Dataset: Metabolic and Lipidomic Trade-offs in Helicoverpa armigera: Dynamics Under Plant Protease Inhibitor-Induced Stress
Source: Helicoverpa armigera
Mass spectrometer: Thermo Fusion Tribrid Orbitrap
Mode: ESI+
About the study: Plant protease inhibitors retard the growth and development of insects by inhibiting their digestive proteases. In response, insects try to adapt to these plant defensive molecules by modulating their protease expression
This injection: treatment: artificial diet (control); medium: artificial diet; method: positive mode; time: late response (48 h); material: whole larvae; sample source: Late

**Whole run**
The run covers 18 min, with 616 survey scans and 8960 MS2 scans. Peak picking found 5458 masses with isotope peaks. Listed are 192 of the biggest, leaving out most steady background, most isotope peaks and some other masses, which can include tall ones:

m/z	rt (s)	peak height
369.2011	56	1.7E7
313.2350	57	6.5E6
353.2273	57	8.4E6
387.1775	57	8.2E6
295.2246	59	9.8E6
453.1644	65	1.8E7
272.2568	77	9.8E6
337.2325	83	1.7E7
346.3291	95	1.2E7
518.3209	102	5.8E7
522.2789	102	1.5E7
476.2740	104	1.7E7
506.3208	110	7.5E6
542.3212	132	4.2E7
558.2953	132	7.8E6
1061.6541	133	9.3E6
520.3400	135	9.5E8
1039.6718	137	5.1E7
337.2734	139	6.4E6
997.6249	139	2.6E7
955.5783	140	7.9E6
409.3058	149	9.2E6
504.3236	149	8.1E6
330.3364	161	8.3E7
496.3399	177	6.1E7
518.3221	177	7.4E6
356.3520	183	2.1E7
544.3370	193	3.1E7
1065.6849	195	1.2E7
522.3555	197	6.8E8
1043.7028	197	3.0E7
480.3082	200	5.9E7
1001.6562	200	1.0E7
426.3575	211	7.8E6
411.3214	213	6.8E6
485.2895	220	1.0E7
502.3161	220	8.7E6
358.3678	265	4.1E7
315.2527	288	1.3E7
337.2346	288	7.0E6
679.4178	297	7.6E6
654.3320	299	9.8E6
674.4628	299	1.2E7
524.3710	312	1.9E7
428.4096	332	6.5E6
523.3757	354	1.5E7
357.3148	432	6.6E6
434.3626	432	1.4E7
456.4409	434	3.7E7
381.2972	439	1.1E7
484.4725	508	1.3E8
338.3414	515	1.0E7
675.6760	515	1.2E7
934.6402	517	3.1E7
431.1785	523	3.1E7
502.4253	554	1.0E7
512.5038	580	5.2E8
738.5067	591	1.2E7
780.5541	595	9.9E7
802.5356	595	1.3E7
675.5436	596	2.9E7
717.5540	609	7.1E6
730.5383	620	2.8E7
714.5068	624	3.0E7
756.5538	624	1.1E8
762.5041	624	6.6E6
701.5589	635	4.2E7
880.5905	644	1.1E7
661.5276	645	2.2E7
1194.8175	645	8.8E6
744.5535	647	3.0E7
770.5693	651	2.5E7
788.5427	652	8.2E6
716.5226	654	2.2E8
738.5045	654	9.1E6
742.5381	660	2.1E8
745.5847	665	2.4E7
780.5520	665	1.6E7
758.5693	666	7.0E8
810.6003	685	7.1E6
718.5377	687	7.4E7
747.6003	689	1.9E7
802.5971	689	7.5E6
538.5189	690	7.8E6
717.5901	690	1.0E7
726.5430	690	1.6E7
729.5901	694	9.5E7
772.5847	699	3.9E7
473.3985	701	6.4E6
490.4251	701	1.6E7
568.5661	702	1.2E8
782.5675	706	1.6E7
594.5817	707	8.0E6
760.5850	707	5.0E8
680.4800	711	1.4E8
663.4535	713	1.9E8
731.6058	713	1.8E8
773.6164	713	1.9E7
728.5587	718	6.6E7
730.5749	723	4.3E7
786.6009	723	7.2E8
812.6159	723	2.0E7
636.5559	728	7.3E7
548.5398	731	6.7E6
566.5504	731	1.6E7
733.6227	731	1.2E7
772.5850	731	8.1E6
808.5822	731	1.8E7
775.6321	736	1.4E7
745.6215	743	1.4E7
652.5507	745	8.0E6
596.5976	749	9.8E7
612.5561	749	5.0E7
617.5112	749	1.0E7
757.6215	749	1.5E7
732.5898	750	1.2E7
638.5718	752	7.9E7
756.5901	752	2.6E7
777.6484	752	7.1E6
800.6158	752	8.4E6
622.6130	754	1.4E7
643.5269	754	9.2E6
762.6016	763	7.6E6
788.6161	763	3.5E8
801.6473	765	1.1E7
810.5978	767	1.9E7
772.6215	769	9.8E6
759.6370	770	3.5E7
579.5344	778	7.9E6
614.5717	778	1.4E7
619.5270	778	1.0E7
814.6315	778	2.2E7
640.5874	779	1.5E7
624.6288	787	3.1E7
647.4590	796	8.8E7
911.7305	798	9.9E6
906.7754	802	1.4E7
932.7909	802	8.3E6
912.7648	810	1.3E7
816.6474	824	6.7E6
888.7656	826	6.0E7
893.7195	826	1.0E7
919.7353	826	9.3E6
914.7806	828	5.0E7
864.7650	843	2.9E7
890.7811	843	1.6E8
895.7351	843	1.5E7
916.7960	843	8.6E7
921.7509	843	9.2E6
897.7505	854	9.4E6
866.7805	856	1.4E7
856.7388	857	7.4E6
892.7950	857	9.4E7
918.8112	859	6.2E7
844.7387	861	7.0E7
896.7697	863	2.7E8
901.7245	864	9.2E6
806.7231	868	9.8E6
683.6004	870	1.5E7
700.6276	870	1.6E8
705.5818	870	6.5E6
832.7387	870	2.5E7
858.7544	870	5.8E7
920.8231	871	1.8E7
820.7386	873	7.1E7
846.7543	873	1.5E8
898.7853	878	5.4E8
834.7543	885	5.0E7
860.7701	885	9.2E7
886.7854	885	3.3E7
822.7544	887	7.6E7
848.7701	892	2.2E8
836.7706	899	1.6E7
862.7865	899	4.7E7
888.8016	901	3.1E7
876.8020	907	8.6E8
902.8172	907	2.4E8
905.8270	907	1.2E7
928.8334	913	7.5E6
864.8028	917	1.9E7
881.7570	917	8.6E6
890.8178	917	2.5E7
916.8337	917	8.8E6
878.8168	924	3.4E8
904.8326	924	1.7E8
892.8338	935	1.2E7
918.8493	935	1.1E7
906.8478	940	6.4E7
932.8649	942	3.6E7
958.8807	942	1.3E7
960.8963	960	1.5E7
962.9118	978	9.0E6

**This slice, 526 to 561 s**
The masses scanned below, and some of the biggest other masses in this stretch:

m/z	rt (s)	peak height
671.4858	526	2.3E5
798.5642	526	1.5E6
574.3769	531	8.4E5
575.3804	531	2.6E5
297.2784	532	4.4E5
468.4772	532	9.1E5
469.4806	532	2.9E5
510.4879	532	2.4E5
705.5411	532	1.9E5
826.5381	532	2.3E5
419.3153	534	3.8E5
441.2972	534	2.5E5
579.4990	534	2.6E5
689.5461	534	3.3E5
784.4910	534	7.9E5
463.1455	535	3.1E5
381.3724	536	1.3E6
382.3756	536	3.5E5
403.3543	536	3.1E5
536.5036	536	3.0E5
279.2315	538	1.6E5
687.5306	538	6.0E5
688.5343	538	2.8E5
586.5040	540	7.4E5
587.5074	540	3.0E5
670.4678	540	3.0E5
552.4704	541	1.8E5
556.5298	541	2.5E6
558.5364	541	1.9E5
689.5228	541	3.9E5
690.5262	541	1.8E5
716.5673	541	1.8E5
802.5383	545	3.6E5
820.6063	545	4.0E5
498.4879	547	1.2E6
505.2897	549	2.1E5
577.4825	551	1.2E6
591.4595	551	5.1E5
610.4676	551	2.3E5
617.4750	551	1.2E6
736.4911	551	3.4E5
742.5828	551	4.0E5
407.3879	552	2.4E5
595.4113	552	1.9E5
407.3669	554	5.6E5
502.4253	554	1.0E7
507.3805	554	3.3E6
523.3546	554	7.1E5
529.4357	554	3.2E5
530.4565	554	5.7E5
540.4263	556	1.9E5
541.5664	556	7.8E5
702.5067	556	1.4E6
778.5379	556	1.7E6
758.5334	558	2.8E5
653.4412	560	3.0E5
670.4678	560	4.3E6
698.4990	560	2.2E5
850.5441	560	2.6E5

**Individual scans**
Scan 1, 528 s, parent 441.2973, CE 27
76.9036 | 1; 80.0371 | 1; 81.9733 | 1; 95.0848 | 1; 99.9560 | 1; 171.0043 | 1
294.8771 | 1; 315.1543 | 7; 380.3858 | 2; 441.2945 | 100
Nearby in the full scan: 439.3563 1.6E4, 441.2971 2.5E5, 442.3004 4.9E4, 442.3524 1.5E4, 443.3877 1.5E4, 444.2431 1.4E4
Tentative composition C26H42NaO4+. Estimated probability 0.62.
Annotated peaks:
m/z 95.0848 C7H11+
m/z 315.1543 C17H24NaO4+
m/z 441.2945 precursor

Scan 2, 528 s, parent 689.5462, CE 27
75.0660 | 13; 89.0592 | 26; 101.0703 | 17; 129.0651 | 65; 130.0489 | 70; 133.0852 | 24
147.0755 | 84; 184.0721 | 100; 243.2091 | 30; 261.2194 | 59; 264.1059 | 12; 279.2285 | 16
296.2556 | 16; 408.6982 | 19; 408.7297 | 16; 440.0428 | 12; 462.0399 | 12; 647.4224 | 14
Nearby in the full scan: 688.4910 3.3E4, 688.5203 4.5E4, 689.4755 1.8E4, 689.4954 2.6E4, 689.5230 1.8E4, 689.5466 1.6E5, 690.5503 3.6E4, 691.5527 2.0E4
By mass alone: 147.0755 C5H11N2O3+, 133.0852 C6H13O3+, 130.0489 C5H8NO3+, 129.0651 C5H9N2O2+, 101.0703 C4H9N2O+, 89.0592 C4H9O2+. Commonly read as 133.0852 (polyethylene glycol unit), 89.0592 (polyethylene glycol unit), though other structures fit.

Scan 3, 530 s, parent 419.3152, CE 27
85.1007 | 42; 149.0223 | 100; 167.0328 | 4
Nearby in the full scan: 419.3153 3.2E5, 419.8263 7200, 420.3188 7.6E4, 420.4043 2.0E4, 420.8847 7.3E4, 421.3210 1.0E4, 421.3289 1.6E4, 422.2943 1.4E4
[M+H]+ of C26H42O4; a weak lead is Diisononyl phthalate, CC(C)CCCCCCOC(=O)c1ccccc1C(=O)OCCCCCCC(C)C or something close to it. Estimated probability 0.52. Likely class: Benzene and substituted derivatives.
Annotated peaks:
m/z 85.1007 C6H13+
m/z 149.0223 C8H5O3+

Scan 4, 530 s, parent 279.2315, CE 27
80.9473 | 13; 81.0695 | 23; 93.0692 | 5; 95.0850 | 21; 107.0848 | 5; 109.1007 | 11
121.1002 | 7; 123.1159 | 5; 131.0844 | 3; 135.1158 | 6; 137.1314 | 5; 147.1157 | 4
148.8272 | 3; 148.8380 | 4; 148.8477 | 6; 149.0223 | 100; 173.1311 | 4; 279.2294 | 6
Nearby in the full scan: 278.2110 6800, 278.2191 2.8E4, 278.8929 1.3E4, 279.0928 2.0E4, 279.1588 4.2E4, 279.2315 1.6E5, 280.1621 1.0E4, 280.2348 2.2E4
The ion is C18H31O2+. Some main peaks are unassigned, so the spectrum may be mixed.

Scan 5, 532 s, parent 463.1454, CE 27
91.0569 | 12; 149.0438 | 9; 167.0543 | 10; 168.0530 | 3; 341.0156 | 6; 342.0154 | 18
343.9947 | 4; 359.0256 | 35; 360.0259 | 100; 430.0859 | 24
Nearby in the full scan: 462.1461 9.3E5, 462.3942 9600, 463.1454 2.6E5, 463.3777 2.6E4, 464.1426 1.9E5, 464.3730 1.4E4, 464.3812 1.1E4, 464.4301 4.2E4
Likely siloxane background ion. Estimated probability 0.95.

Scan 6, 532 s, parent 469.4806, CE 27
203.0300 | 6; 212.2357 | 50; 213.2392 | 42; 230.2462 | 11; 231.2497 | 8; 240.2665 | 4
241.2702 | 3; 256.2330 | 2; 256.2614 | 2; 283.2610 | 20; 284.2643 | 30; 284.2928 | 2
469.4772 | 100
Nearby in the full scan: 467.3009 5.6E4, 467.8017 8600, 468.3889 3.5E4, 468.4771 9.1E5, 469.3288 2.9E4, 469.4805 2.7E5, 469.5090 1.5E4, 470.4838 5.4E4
Tentative composition C30H62NO2+. What was isolated is the M+1 isotope of that ion.

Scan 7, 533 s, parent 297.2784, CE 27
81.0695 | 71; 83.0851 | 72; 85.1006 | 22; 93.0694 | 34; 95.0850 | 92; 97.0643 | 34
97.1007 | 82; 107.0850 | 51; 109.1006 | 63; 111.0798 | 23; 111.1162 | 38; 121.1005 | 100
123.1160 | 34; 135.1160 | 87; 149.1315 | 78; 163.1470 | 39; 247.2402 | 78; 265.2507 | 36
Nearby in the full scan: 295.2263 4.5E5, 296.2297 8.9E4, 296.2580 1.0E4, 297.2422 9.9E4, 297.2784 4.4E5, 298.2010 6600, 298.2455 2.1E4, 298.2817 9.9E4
Likely formula C19H36O2 ([M+H]+, ion C19H37O2+). Estimated probability 0.84. Likely class: Fatty Acyls.
Annotated peaks:
m/z 81.0695 C6H9+
m/z 83.0851 C6H11+
m/z 85.1006 C6H13+
m/z 93.0694 C7H9+
m/z 95.0850 C7H11+
m/z 97.0643 C6H9O+
m/z 97.1007 C7H13+
m/z 107.0850 C8H11+
m/z 109.1006 C8H13+
m/z 111.0798 C7H11O+
m/z 111.1162 C8H15+
m/z 121.1005 C9H13+
m/z 123.1160 C9H15+
m/z 135.1160 C10H15+
m/z 149.1315 C11H17+
m/z 163.1470 C12H19+
m/z 247.2402 C18H31+
m/z 265.2507 C18H33O+ loss of CH4O

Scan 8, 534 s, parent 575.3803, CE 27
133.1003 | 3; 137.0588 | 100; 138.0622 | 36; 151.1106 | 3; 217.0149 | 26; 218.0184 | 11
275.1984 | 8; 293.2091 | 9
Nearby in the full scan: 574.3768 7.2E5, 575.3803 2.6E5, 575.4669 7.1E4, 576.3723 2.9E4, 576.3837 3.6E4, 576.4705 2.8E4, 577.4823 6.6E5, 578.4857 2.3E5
Likely formula C30H52O7S ([M+NH4]+, ion C30H56NO7S+). What was isolated is the M+1 isotope of that ion. Estimated probability 0.91.

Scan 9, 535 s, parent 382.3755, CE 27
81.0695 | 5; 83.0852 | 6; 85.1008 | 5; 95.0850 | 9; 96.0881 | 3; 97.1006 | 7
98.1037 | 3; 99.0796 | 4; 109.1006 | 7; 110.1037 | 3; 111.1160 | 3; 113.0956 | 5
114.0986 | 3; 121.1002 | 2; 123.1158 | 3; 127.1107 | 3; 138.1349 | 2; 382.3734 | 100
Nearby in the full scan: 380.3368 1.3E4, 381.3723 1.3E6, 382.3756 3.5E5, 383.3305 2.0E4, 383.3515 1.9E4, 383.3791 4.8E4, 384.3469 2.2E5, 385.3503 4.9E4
Likely formula C25H48O2 ([M+H]+, ion C25H49O2+). What was isolated is the M+1 isotope of that ion. Estimated probability 0.80.

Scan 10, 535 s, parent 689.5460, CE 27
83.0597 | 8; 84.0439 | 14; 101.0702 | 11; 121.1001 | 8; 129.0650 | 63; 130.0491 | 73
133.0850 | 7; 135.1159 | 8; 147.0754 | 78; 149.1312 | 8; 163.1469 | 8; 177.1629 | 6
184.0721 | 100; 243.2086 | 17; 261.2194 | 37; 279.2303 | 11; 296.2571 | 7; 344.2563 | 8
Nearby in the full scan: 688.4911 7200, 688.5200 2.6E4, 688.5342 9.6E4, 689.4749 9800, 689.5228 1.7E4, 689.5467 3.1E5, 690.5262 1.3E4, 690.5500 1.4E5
By mass alone: 163.1469 C12H19+, 149.1312 C11H17+, 147.0754 C5H11N2O3+, 135.1159 C10H15+, 133.0850 C6H13O3+, 130.0491 C5H8NO3+, 129.0650 C5H9N2O2+, 121.1001 C9H13+, 101.0702 C4H9N2O+, 84.0439 C4H6NO+, 83.0597 C4H7N2+.

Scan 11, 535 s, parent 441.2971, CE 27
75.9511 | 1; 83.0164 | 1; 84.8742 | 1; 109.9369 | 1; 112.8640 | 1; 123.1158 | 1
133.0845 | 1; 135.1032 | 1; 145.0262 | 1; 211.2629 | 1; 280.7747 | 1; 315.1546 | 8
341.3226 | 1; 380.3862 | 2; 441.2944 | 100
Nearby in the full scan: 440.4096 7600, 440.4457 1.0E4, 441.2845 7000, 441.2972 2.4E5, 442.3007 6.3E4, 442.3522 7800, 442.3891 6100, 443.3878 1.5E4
Appears at about the same time as scan 3, and together they fit one molecule, C26H42O4, as [M+H]+ there and [M+Na]+ here. That would make the ion C26H42NaO4+.

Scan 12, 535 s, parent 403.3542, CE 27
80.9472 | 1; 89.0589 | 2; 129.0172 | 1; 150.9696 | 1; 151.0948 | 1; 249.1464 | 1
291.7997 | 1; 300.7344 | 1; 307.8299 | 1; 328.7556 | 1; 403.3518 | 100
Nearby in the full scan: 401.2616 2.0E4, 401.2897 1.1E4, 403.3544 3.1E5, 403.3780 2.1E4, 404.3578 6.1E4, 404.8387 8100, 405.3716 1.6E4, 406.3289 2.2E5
The ion is C25H48NaO2+. Another ion of the same compound would help confirm this.

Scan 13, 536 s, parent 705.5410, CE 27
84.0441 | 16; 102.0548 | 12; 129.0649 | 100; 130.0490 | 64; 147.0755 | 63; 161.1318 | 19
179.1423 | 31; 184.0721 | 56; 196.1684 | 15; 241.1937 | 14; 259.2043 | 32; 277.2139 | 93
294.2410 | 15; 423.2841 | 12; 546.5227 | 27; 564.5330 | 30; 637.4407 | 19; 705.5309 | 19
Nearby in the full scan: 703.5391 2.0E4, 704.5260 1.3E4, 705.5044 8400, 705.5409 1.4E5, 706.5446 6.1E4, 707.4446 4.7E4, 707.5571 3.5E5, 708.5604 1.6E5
By mass alone: 161.1318 C12H17+, 147.0755 C5H11N2O3+, 130.0490 C5H8NO3+, 129.0649 C5H9N2O2+, 102.0548 C4H8NO2+, 84.0441 C4H6NO+. Commonly read as 84.0441 (glutamate or glutamine fragment), though other structures fit.

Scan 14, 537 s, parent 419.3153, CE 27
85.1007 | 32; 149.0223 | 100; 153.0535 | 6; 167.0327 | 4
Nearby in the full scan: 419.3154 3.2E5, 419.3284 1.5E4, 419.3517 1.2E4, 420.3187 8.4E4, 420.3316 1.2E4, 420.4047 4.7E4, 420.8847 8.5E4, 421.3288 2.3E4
[M+H]+ of C26H42O4; a weak lead is Diisononyl phthalate, CC(C)CCCCCCOC(=O)c1ccccc1C(=O)OCCCCCCC(C)C or something close to it. Estimated probability 0.52. Likely class: Benzene and substituted derivatives.
Annotated peaks:
m/z 85.1007 C6H13+
m/z 149.0223 C8H5O3+
m/z 153.0535 C8H9O3+
m/z 167.0327 C8H7O4+

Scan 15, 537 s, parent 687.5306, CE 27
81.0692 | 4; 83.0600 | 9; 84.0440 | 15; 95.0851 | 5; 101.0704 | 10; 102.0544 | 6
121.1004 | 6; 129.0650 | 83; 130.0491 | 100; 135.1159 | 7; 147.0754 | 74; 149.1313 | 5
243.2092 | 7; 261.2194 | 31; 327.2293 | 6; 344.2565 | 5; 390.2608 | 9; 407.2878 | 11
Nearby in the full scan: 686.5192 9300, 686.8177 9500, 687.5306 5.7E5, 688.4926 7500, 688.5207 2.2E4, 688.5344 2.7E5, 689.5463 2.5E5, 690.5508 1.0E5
[M+H]+ of C41H70N2O6; a weak lead is CCCCCC=CCC=CCCCCCCCC(=O)OC(C)CCCC=CCC=CCCCCCCCC(=O)NC(CCC(N)=O)C(=O)O or something close to it. Estimated probability 0.52. Likely class: Carboxylic acids and derivatives.
Annotated peaks:
m/z 81.0692 C6H9+
m/z 83.0600 C4H7N2+
m/z 84.0440 C4H6NO+
m/z 95.0851 C7H11+
m/z 101.0704 C4H9N2O+
m/z 102.0544 C4H8NO2+
m/z 121.1004 C9H13+
m/z 129.0650 C5H9N2O2+
m/z 130.0491 C5H8NO3+
m/z 135.1159 C10H15+
m/z 147.0754 C5H11N2O3+
m/z 149.1313 C11H17+
m/z 243.2092 C18H27+
m/z 261.2194 C18H29O+
m/z 327.2293 C22H31O2+
m/z 344.2565 C22H34NO2+
m/z 390.2608 C23H36NO4+
m/z 407.2878 C23H39N2O4+
Ranked candidates for C41H70N2O6 [M+H]+:
0.29 CCCCCC=CCC=CCCCCCCCC(=O)OC(C)CCCC=CCC=CCCCCCCCC(=O)NC(CCC(N)=O)C(=O)O
0.04 CCCCCC=CCC=CCCCCCCCC(=O)OC(C=CCC=CCCCCC)CCCCCCC(=O)NC(CCC(N)=O)C(=O)O (in silico)
0.67 other

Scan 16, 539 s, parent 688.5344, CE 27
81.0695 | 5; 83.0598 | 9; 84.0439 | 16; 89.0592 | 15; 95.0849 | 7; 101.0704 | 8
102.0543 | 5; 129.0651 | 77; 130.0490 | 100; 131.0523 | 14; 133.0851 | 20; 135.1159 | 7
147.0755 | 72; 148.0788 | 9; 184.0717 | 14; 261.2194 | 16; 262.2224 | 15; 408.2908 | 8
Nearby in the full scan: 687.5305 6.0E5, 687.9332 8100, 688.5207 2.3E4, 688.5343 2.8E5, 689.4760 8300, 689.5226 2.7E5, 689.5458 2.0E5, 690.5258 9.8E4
[M+H]+ of C41H70N2O6; a weak lead is CCCCCC=CCC=CCCCCCCCC(=O)OC(C)CCCC=CCC=CCCCCCCCC(=O)NC(CCC(N)=O)C(=O)O or something close to it. Estimated probability 0.52. Likely class: Carboxylic acids and derivatives. What was isolated is the M+1 isotope of that ion.

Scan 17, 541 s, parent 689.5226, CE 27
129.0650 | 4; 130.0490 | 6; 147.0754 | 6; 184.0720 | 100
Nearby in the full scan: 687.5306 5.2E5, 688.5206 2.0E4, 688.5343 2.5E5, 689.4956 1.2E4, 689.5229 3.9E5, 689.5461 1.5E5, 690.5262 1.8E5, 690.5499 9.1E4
Likely formula C37H70NO7P ([M+NH4]+, ion C37H74N2O7P+). Estimated probability 0.72.
Annotated peaks:
m/z 129.0650 C5H9N2O2+
m/z 130.0490 C5H8NO3+
m/z 147.0754 C5H11N2O3+
m/z 184.0720 C5H15NO4P+

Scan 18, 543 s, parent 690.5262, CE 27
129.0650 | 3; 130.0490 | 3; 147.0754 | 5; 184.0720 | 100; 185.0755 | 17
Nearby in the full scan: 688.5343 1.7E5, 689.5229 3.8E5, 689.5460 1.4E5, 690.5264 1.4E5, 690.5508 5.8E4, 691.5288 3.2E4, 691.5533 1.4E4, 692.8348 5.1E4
Tentative composition C37H74N2O7P+.

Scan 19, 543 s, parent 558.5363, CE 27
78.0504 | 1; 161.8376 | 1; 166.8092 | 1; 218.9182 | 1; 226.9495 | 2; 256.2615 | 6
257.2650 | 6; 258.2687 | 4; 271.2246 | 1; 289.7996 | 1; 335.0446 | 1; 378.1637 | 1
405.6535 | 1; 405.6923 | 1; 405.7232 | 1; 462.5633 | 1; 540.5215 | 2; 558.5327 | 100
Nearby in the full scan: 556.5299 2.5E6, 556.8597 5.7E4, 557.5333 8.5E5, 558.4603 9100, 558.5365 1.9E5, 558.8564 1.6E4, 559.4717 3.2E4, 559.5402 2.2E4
Tentative composition C34H70NO4+. What was isolated is the M+2 isotope of that ion.

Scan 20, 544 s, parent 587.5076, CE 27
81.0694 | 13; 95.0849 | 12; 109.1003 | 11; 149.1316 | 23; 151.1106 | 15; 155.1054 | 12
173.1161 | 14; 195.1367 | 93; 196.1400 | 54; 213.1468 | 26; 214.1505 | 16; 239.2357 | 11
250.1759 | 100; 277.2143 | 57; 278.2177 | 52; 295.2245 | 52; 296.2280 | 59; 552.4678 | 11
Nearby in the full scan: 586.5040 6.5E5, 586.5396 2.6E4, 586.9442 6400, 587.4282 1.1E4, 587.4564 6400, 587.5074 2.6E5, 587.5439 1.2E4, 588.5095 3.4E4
Likely formula C34H64O6 ([M+NH4]+, ion C34H68NO6+). Estimated probability 0.85. Likely class: Fatty Acyls. What was isolated is the M+1 isotope of that ion.

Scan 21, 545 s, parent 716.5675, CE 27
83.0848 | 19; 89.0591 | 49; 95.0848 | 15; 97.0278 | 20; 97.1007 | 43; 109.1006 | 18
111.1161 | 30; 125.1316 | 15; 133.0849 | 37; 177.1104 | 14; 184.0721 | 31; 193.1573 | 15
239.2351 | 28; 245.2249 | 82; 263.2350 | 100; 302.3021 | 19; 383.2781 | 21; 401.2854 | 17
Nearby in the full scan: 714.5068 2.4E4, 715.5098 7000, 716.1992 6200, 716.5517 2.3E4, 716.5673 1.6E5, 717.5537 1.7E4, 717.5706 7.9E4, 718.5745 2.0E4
Candidate ion formulas, none certain: C40H78NO9+ 0.84. If C40H78NO9+: peaks explained: 383.2781 C22H39O5+, 263.2350 C18H31O+, 245.2249 C18H29+, 239.2351 C16H31O+, 193.1573 C13H21O+, 125.1316 C9H17+, 111.1161 C8H15+, 109.1006 C8H13+, 97.1007 C7H13+, 97.0278 C5H5O2+, 95.0848 C7H11+, 83.0848 C6H11+.

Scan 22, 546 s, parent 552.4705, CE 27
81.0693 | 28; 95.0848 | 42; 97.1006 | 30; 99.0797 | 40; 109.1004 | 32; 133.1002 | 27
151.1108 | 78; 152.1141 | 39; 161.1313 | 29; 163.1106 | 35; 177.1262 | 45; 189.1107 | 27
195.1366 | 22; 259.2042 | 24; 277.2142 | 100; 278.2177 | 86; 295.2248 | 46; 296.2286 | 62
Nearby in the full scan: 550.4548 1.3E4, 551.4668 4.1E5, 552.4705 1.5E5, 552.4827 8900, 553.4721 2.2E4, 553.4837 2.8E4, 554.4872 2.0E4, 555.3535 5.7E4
Tentative composition C34H63O5+. What was isolated is the M+1 isotope of that ion. Estimated probability 0.69.

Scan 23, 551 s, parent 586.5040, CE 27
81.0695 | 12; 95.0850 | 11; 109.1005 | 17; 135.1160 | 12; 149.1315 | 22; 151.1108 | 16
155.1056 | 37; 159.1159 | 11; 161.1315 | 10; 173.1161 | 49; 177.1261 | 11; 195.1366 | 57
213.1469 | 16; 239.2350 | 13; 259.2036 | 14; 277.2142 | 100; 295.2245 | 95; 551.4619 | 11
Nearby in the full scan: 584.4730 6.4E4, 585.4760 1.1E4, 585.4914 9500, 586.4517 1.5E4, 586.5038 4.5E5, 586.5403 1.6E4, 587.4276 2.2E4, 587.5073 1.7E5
Likely formula C34H64O6 ([M+NH4]+, ion C34H68NO6+). Estimated probability 0.96. Likely class: Fatty Acyls.
Annotated peaks:
m/z 81.0695 C6H9+
m/z 95.0850 C7H11+
m/z 109.1005 C8H13+
m/z 135.1160 C10H15+
m/z 149.1315 C11H17+
m/z 151.1108 C10H15O+
m/z 155.1056 C9H15O2+
m/z 159.1159 C12H15+
m/z 161.1315 C12H17+
m/z 173.1161 C9H17O3+
m/z 177.1261 C12H17O+
m/z 195.1366 C12H19O2+
m/z 213.1469 C12H21O3+
m/z 239.2350 C16H31O+
m/z 259.2036 C18H27O+
m/z 277.2142 C18H29O2+
m/z 295.2245 C18H31O3+
m/z 551.4619 C34H63O5+ loss of H2O + NH3

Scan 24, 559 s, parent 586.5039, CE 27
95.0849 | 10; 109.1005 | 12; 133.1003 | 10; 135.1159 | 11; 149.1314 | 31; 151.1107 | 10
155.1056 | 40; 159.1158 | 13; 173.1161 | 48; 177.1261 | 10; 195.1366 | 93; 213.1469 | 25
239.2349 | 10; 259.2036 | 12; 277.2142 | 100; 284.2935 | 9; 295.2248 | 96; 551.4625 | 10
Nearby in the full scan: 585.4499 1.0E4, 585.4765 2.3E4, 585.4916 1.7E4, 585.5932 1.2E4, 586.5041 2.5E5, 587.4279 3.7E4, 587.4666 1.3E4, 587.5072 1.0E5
Likely formula C34H64O6 ([M+NH4]+, ion C34H68NO6+). Estimated probability 0.91. Likely class: Fatty Acyls.
Annotated peaks:
m/z 95.0849 C7H11+
m/z 109.1005 C8H13+
m/z 133.1003 C10H13+
m/z 135.1159 C10H15+
m/z 149.1314 C11H17+
m/z 151.1107 C10H15O+
m/z 155.1056 C9H15O2+
m/z 159.1158 C12H15+
m/z 173.1161 C9H17O3+
m/z 177.1261 C12H17O+
m/z 195.1366 C12H19O2+
m/z 213.1469 C12H21O3+
m/z 239.2349 C16H31O+
m/z 259.2036 C18H27O+
m/z 277.2142 C18H29O2+
m/z 284.2935 C18H38NO+
m/z 295.2248 C18H31O3+
m/z 551.4625 C34H63O5+ loss of H2O + NH3

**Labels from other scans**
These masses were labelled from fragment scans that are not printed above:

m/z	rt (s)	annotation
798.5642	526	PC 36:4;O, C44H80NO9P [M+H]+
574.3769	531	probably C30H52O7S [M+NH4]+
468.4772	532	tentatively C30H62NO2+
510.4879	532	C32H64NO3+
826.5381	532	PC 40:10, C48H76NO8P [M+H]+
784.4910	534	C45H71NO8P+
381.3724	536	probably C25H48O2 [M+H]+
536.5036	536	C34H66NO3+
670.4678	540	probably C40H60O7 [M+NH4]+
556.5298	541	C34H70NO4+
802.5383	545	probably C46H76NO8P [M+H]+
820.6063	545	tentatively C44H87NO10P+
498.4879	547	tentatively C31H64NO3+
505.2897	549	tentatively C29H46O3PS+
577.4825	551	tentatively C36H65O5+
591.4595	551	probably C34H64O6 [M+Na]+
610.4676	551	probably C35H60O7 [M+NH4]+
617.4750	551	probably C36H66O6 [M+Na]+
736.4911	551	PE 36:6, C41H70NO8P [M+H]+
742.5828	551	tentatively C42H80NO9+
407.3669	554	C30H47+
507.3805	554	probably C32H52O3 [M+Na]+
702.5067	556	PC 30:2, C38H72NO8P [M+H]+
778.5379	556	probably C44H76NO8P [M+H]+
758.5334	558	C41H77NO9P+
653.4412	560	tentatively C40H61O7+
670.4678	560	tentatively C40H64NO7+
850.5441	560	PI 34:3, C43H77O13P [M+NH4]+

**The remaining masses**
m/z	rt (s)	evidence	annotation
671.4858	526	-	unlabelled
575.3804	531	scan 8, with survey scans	probably an isotope peak of 574.3769
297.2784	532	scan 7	probably C19H36O2 [M+H]+
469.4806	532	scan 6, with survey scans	probably an isotope peak of 468.4772
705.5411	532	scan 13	unlabelled
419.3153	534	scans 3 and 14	tentatively Diisononyl phthalate or an isomer, C26H42O4 [M+H]+, usually a lab contaminant
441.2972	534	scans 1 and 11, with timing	probably [M+Na]+ of the molecule that gives 419.3153 (tentatively Diisononyl phthalate or an isomer), usually a lab contaminant
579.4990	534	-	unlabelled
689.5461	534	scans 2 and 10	unlabelled
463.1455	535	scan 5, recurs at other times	probably a siloxane background ion (perhaps background, or a peak's tail)
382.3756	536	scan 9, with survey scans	probably an isotope peak of 381.3724
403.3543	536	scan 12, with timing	probably [M+Na]+ of the molecule that gives 381.3724 (C25H48O2)
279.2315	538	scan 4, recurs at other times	probably C18H31O2+ (the spectrum may be mixed) (perhaps background, or a peak's tail)
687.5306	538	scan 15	tentatively CCCCCC=CCC=CCCCCCCCC(=O)OC(C)CCCC=CCC=CCCCCCCCC(=O)NC(CCC(N)=O)C(=O)O or an isomer, C41H70N2O6 [M+H]+
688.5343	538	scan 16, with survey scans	probably an isotope peak of 687.5306
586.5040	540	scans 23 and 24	probably C34H64O6 [M+NH4]+
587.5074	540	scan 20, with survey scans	probably an isotope peak of 586.5040
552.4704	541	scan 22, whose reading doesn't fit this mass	unlabelled
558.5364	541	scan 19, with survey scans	probably an isotope peak of 556.5298
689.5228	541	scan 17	probably C37H70NO7P [M+NH4]+
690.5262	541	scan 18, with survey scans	probably an isotope peak of 687.5306
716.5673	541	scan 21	unlabelled
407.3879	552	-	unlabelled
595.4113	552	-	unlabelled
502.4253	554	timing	probably [M+NH4]+ of the molecule that gives 507.3805 (C32H52O3)
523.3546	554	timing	probably [M+K]+ of the molecule that gives 507.3805 (C32H52O3)
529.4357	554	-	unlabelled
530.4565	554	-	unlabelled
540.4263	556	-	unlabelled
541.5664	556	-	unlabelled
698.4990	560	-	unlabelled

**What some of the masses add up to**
- At 534 s, 2 masses probably come from one molecule, tentatively Diisononyl phthalate or an isomer (C26H42O4), usually a lab contaminant: 419.3153 [M+H]+ and 441.2972 [M+Na]+.
- At 536 s, 2 masses probably come from one molecule, C25H48O2: 381.3724 [M+H]+ and 403.3543 [M+Na]+.
- At 554 s, 3 masses probably come from one molecule, C32H52O3: 507.3805 [M+Na]+, 502.4253 [M+NH4]+ and 523.3546 [M+K]+.